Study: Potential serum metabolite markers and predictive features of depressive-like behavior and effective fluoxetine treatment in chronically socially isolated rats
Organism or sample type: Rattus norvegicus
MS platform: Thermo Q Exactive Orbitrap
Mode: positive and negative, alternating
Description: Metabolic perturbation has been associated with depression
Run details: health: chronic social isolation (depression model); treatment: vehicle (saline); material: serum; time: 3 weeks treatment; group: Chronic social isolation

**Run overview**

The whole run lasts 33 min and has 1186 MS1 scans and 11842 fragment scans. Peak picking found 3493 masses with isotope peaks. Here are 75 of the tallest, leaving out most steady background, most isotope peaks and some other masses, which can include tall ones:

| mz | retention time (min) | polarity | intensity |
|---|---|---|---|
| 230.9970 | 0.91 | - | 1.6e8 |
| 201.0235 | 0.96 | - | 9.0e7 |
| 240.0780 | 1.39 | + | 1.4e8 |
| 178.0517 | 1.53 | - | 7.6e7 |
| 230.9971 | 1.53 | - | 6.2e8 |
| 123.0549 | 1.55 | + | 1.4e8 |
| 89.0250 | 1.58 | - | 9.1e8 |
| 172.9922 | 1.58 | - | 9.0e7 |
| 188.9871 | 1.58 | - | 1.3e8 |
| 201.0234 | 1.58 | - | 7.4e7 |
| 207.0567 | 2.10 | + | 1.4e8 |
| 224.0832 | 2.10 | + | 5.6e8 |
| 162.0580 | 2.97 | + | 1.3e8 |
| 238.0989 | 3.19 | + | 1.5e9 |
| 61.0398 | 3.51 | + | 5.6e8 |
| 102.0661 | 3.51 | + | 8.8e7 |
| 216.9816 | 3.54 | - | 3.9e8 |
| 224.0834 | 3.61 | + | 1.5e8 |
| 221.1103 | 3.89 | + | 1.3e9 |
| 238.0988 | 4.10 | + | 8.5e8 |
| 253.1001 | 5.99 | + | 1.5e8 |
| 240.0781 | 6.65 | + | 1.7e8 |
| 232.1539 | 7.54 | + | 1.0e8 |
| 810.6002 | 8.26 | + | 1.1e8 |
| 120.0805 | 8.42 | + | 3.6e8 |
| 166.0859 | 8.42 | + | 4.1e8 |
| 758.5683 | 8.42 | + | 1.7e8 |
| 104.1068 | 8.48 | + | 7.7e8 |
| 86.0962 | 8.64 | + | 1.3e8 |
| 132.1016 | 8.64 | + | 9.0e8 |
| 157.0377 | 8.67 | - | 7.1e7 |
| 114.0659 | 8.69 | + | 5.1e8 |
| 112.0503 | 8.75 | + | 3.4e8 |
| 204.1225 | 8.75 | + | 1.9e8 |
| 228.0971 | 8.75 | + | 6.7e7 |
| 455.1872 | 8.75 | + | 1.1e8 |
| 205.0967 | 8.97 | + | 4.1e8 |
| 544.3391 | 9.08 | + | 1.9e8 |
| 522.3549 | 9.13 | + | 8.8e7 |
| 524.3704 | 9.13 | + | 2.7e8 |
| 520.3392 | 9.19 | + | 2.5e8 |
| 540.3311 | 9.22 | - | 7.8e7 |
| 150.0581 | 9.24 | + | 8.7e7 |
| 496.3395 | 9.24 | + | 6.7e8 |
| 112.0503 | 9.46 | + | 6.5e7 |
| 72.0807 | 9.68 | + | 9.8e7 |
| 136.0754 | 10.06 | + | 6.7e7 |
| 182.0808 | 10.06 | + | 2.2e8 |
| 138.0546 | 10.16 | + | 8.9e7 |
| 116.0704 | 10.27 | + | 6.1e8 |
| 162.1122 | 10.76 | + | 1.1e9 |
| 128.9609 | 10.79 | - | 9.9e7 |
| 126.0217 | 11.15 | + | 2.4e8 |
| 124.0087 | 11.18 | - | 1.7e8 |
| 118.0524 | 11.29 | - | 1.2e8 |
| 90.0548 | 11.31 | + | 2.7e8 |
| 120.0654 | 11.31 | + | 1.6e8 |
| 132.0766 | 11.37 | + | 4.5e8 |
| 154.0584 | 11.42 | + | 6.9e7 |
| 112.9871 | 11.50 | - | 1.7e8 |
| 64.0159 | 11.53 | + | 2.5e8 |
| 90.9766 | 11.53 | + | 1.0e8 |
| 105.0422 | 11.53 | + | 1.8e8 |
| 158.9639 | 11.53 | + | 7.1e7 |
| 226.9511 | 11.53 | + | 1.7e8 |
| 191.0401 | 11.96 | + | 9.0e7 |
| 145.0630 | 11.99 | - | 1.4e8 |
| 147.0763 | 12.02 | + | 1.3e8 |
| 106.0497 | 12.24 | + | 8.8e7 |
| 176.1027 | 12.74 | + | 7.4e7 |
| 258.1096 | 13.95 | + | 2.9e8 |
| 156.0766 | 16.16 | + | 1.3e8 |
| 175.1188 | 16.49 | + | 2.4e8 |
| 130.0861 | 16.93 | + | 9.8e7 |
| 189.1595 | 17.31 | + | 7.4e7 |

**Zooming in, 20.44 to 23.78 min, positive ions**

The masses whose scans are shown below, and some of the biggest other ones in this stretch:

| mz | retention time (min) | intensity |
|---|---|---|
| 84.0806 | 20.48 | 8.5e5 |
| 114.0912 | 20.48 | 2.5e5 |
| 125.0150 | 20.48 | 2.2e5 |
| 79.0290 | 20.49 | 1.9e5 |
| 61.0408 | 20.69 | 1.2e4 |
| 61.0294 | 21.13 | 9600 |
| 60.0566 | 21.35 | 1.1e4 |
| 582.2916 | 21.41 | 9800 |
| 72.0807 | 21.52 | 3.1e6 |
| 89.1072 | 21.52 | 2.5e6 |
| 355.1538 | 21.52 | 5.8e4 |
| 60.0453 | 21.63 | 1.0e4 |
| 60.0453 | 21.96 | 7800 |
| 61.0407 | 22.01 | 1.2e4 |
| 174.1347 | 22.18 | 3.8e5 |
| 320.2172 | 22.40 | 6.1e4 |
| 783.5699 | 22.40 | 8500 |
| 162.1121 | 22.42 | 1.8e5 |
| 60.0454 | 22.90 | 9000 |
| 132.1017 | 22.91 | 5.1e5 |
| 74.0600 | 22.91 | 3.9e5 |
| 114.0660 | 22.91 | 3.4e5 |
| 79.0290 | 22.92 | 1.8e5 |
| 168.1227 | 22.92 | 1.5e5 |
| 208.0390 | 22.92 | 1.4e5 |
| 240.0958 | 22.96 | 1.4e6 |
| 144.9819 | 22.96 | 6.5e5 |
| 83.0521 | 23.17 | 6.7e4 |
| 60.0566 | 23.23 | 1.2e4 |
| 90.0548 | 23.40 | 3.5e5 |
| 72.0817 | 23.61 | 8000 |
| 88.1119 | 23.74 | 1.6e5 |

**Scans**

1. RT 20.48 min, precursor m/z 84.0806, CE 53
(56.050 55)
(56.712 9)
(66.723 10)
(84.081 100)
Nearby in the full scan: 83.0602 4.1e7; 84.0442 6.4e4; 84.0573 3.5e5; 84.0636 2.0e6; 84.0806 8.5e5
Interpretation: Likely formula C5H9N ([M+H]+, ion C5H10N+). This scan alone may not settle the call. Estimated probability 0.71. The spectrum may be mixed.
Ranked candidates for C5H9N [M+H]+:
  Pentanenitrile, CCCCC#N: 0.29
  2-Methylbutyronitrile, CCC(C)C#N: 0.06
  none of these: 0.65
Fragment ions:
  m/z 56.050 C3H6N+ (loss of C2H4)
  m/z 84.081 precursor

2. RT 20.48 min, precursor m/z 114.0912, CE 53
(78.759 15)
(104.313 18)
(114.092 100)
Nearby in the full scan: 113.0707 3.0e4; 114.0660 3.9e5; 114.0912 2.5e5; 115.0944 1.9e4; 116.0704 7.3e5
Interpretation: Ion formula C6H12NO+; adduct and structure open. This scan alone may not settle the call. The spectrum may be mixed.

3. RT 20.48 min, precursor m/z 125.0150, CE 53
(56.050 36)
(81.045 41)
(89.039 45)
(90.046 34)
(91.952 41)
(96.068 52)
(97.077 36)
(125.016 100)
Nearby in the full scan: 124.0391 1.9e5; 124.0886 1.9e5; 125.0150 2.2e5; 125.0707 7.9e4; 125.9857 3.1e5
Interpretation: Ion formula C7H6Cl+; adduct and structure open. Possibly formed in the source.

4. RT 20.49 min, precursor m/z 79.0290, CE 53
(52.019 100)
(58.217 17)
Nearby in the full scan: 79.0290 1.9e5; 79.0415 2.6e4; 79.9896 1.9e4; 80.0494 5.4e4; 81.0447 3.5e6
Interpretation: Tentative composition C4H3N2+. This scan alone may not settle the call. Estimated probability 0.88.
Ranked candidates for C4H2N2 [M+H]+:
  fumaronitrile, N#CC=CC#N: 0.10
  none of these: 0.90
Fragment ions:
  m/z 52.019 C3H2N+ (loss of HCN)

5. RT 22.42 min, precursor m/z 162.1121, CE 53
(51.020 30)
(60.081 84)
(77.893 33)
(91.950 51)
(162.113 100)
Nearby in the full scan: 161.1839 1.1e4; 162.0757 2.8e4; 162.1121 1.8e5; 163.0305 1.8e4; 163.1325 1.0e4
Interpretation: Ion formula C7H16NO3+; adduct and structure open.

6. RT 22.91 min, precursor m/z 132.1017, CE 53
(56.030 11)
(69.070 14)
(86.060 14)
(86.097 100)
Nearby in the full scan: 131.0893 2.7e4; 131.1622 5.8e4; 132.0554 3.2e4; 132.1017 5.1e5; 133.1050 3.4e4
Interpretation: Likely formula C6H13NO2 ([M+H]+, ion C6H14NO2+). Estimated probability 0.85. Class: Carboxylic acids and derivatives.
Ranked candidates for C6H13NO2 [M+H]+:
  Leucine, CC(C)CC(N)C(=O)O: 0.11
  Isoleucine, CCC(C)C(N)C(=O)O: 0.04
  Norleucine, CCCCC(N)C(=O)O: 0.04
  none of these: 0.81
Fragment ions:
  m/z 69.070 C5H9+ (loss of CH5NO2)
  m/z 86.060 C4H8NO+ (loss of C2H6O)
  m/z 86.097 C5H12N+ (loss of CH2O2)

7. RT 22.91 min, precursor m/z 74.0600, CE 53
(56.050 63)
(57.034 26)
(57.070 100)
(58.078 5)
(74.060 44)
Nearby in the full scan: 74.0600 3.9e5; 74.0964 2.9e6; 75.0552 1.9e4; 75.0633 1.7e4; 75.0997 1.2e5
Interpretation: Likely formula C3H7NO ([M+H]+, ion C3H8NO+). The spectrum may be mixed.

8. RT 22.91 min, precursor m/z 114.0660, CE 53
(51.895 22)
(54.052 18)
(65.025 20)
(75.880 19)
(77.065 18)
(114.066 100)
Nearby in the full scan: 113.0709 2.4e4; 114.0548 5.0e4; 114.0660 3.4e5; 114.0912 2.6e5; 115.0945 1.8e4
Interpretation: Tentative composition C4H8N3O+. This scan alone may not settle the call.

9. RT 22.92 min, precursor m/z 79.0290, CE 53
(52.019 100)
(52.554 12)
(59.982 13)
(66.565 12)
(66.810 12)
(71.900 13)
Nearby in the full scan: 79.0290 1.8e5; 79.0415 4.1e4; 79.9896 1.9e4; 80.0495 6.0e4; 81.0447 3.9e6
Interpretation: Likely formula C4H2N2 ([M+H]+, ion C4H3N2+). Estimated probability 0.75.
Ranked candidates for C4H2N2 [M+H]+:
  fumaronitrile, N#CC=CC#N: 0.14
  none of these: 0.86
Fragment ions:
  m/z 52.019 C3H2N+ (loss of HCN)

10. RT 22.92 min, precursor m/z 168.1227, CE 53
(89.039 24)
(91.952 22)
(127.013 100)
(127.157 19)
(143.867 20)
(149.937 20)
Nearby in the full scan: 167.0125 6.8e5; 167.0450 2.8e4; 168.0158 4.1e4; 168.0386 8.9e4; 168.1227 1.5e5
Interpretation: Tentative composition C6H18NO4+. This ion alone may not settle the call. Some main peaks are unassigned, so the spectrum may be mixed. The spectrum may be mixed.

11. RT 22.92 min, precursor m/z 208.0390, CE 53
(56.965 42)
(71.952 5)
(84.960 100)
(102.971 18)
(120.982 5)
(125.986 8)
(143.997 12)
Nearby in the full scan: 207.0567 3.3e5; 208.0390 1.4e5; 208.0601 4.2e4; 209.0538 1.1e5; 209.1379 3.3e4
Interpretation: Likely inorganic or metal-containing ion. Estimated probability 0.80.

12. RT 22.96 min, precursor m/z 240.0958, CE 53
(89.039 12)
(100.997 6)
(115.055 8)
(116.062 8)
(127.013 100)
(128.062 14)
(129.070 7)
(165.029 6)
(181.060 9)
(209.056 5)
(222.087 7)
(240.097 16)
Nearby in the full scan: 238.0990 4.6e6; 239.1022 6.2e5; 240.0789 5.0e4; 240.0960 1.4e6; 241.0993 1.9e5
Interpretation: Ion formula C13H17ClNO+; adduct and structure open. What was isolated is the M+2 isotope of that ion.

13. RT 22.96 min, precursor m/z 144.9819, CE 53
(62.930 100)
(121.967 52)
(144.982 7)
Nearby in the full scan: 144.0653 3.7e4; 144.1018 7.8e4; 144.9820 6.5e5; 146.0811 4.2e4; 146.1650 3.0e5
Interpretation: Likely inorganic or metal-containing ion. Estimated probability 0.80.

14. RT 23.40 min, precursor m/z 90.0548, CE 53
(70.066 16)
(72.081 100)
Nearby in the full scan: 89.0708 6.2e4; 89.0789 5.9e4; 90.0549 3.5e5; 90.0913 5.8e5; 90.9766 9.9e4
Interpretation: Ion formula C3H8NO2+; adduct and structure open. Some main peaks are unassigned, so the spectrum may be mixed. The spectrum may be mixed.

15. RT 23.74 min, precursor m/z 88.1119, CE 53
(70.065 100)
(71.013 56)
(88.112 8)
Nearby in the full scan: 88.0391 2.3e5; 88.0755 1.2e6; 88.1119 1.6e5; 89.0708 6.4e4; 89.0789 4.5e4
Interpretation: Ion formula C5H14N+; adduct and structure open. The spectrum may be mixed.

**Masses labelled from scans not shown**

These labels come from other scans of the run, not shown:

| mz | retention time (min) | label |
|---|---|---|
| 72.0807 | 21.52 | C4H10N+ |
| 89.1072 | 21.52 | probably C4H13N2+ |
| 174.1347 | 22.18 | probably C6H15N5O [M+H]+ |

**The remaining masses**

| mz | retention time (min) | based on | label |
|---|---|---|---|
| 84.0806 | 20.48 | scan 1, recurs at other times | probably C5H9N [M+H]+ (the spectrum may be mixed) (perhaps background, or a peak's tail) |
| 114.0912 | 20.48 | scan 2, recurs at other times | probably C6H12NO+ (the spectrum may be mixed) (perhaps background, or a peak's tail) |
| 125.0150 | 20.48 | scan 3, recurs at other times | probably C7H6Cl+ (perhaps background, or a peak's tail) |
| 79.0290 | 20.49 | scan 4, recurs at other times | tentatively C4H3N2+ (perhaps background, or a peak's tail) |
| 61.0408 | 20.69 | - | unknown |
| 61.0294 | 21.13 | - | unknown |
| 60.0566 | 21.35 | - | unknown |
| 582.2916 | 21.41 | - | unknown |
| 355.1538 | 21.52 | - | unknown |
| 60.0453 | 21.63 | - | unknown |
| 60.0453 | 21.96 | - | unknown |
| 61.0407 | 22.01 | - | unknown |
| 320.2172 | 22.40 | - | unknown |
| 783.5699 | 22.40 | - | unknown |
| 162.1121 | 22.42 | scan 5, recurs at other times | probably C7H16NO3+ (perhaps background, or a peak's tail) |
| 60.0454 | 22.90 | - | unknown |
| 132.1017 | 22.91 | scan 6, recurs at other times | probably C6H13NO2 [M+H]+ (perhaps background, or a peak's tail) |
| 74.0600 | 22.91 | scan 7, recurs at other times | probably C3H7NO [M+H]+ (the spectrum may be mixed) (perhaps background, or a peak's tail) |
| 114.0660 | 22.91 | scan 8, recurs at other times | tentatively C4H8N3O+ (perhaps background, or a peak's tail) |
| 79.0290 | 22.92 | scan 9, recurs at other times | probably C4H2N2 [M+H]+ (perhaps background, or a peak's tail) |
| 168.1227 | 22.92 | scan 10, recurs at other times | tentatively C6H18NO4+ (the spectrum may be mixed) (perhaps background, or a peak's tail) |
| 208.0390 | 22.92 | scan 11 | probably an inorganic or metal-containing ion |
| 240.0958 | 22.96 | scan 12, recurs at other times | perhaps an isotope peak of C13H17ClNO+ (perhaps background, or a peak's tail) |
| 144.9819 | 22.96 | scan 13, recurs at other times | probably an inorganic or metal-containing ion (perhaps background, or a peak's tail) |
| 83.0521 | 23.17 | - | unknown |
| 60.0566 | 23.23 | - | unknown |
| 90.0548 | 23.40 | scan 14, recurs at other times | probably C3H8NO2+ (the spectrum may be mixed) (perhaps background, or a peak's tail) |
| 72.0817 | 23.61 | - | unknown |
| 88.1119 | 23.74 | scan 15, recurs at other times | probably C5H14N+ (the spectrum may be mixed) (perhaps background, or a peak's tail) |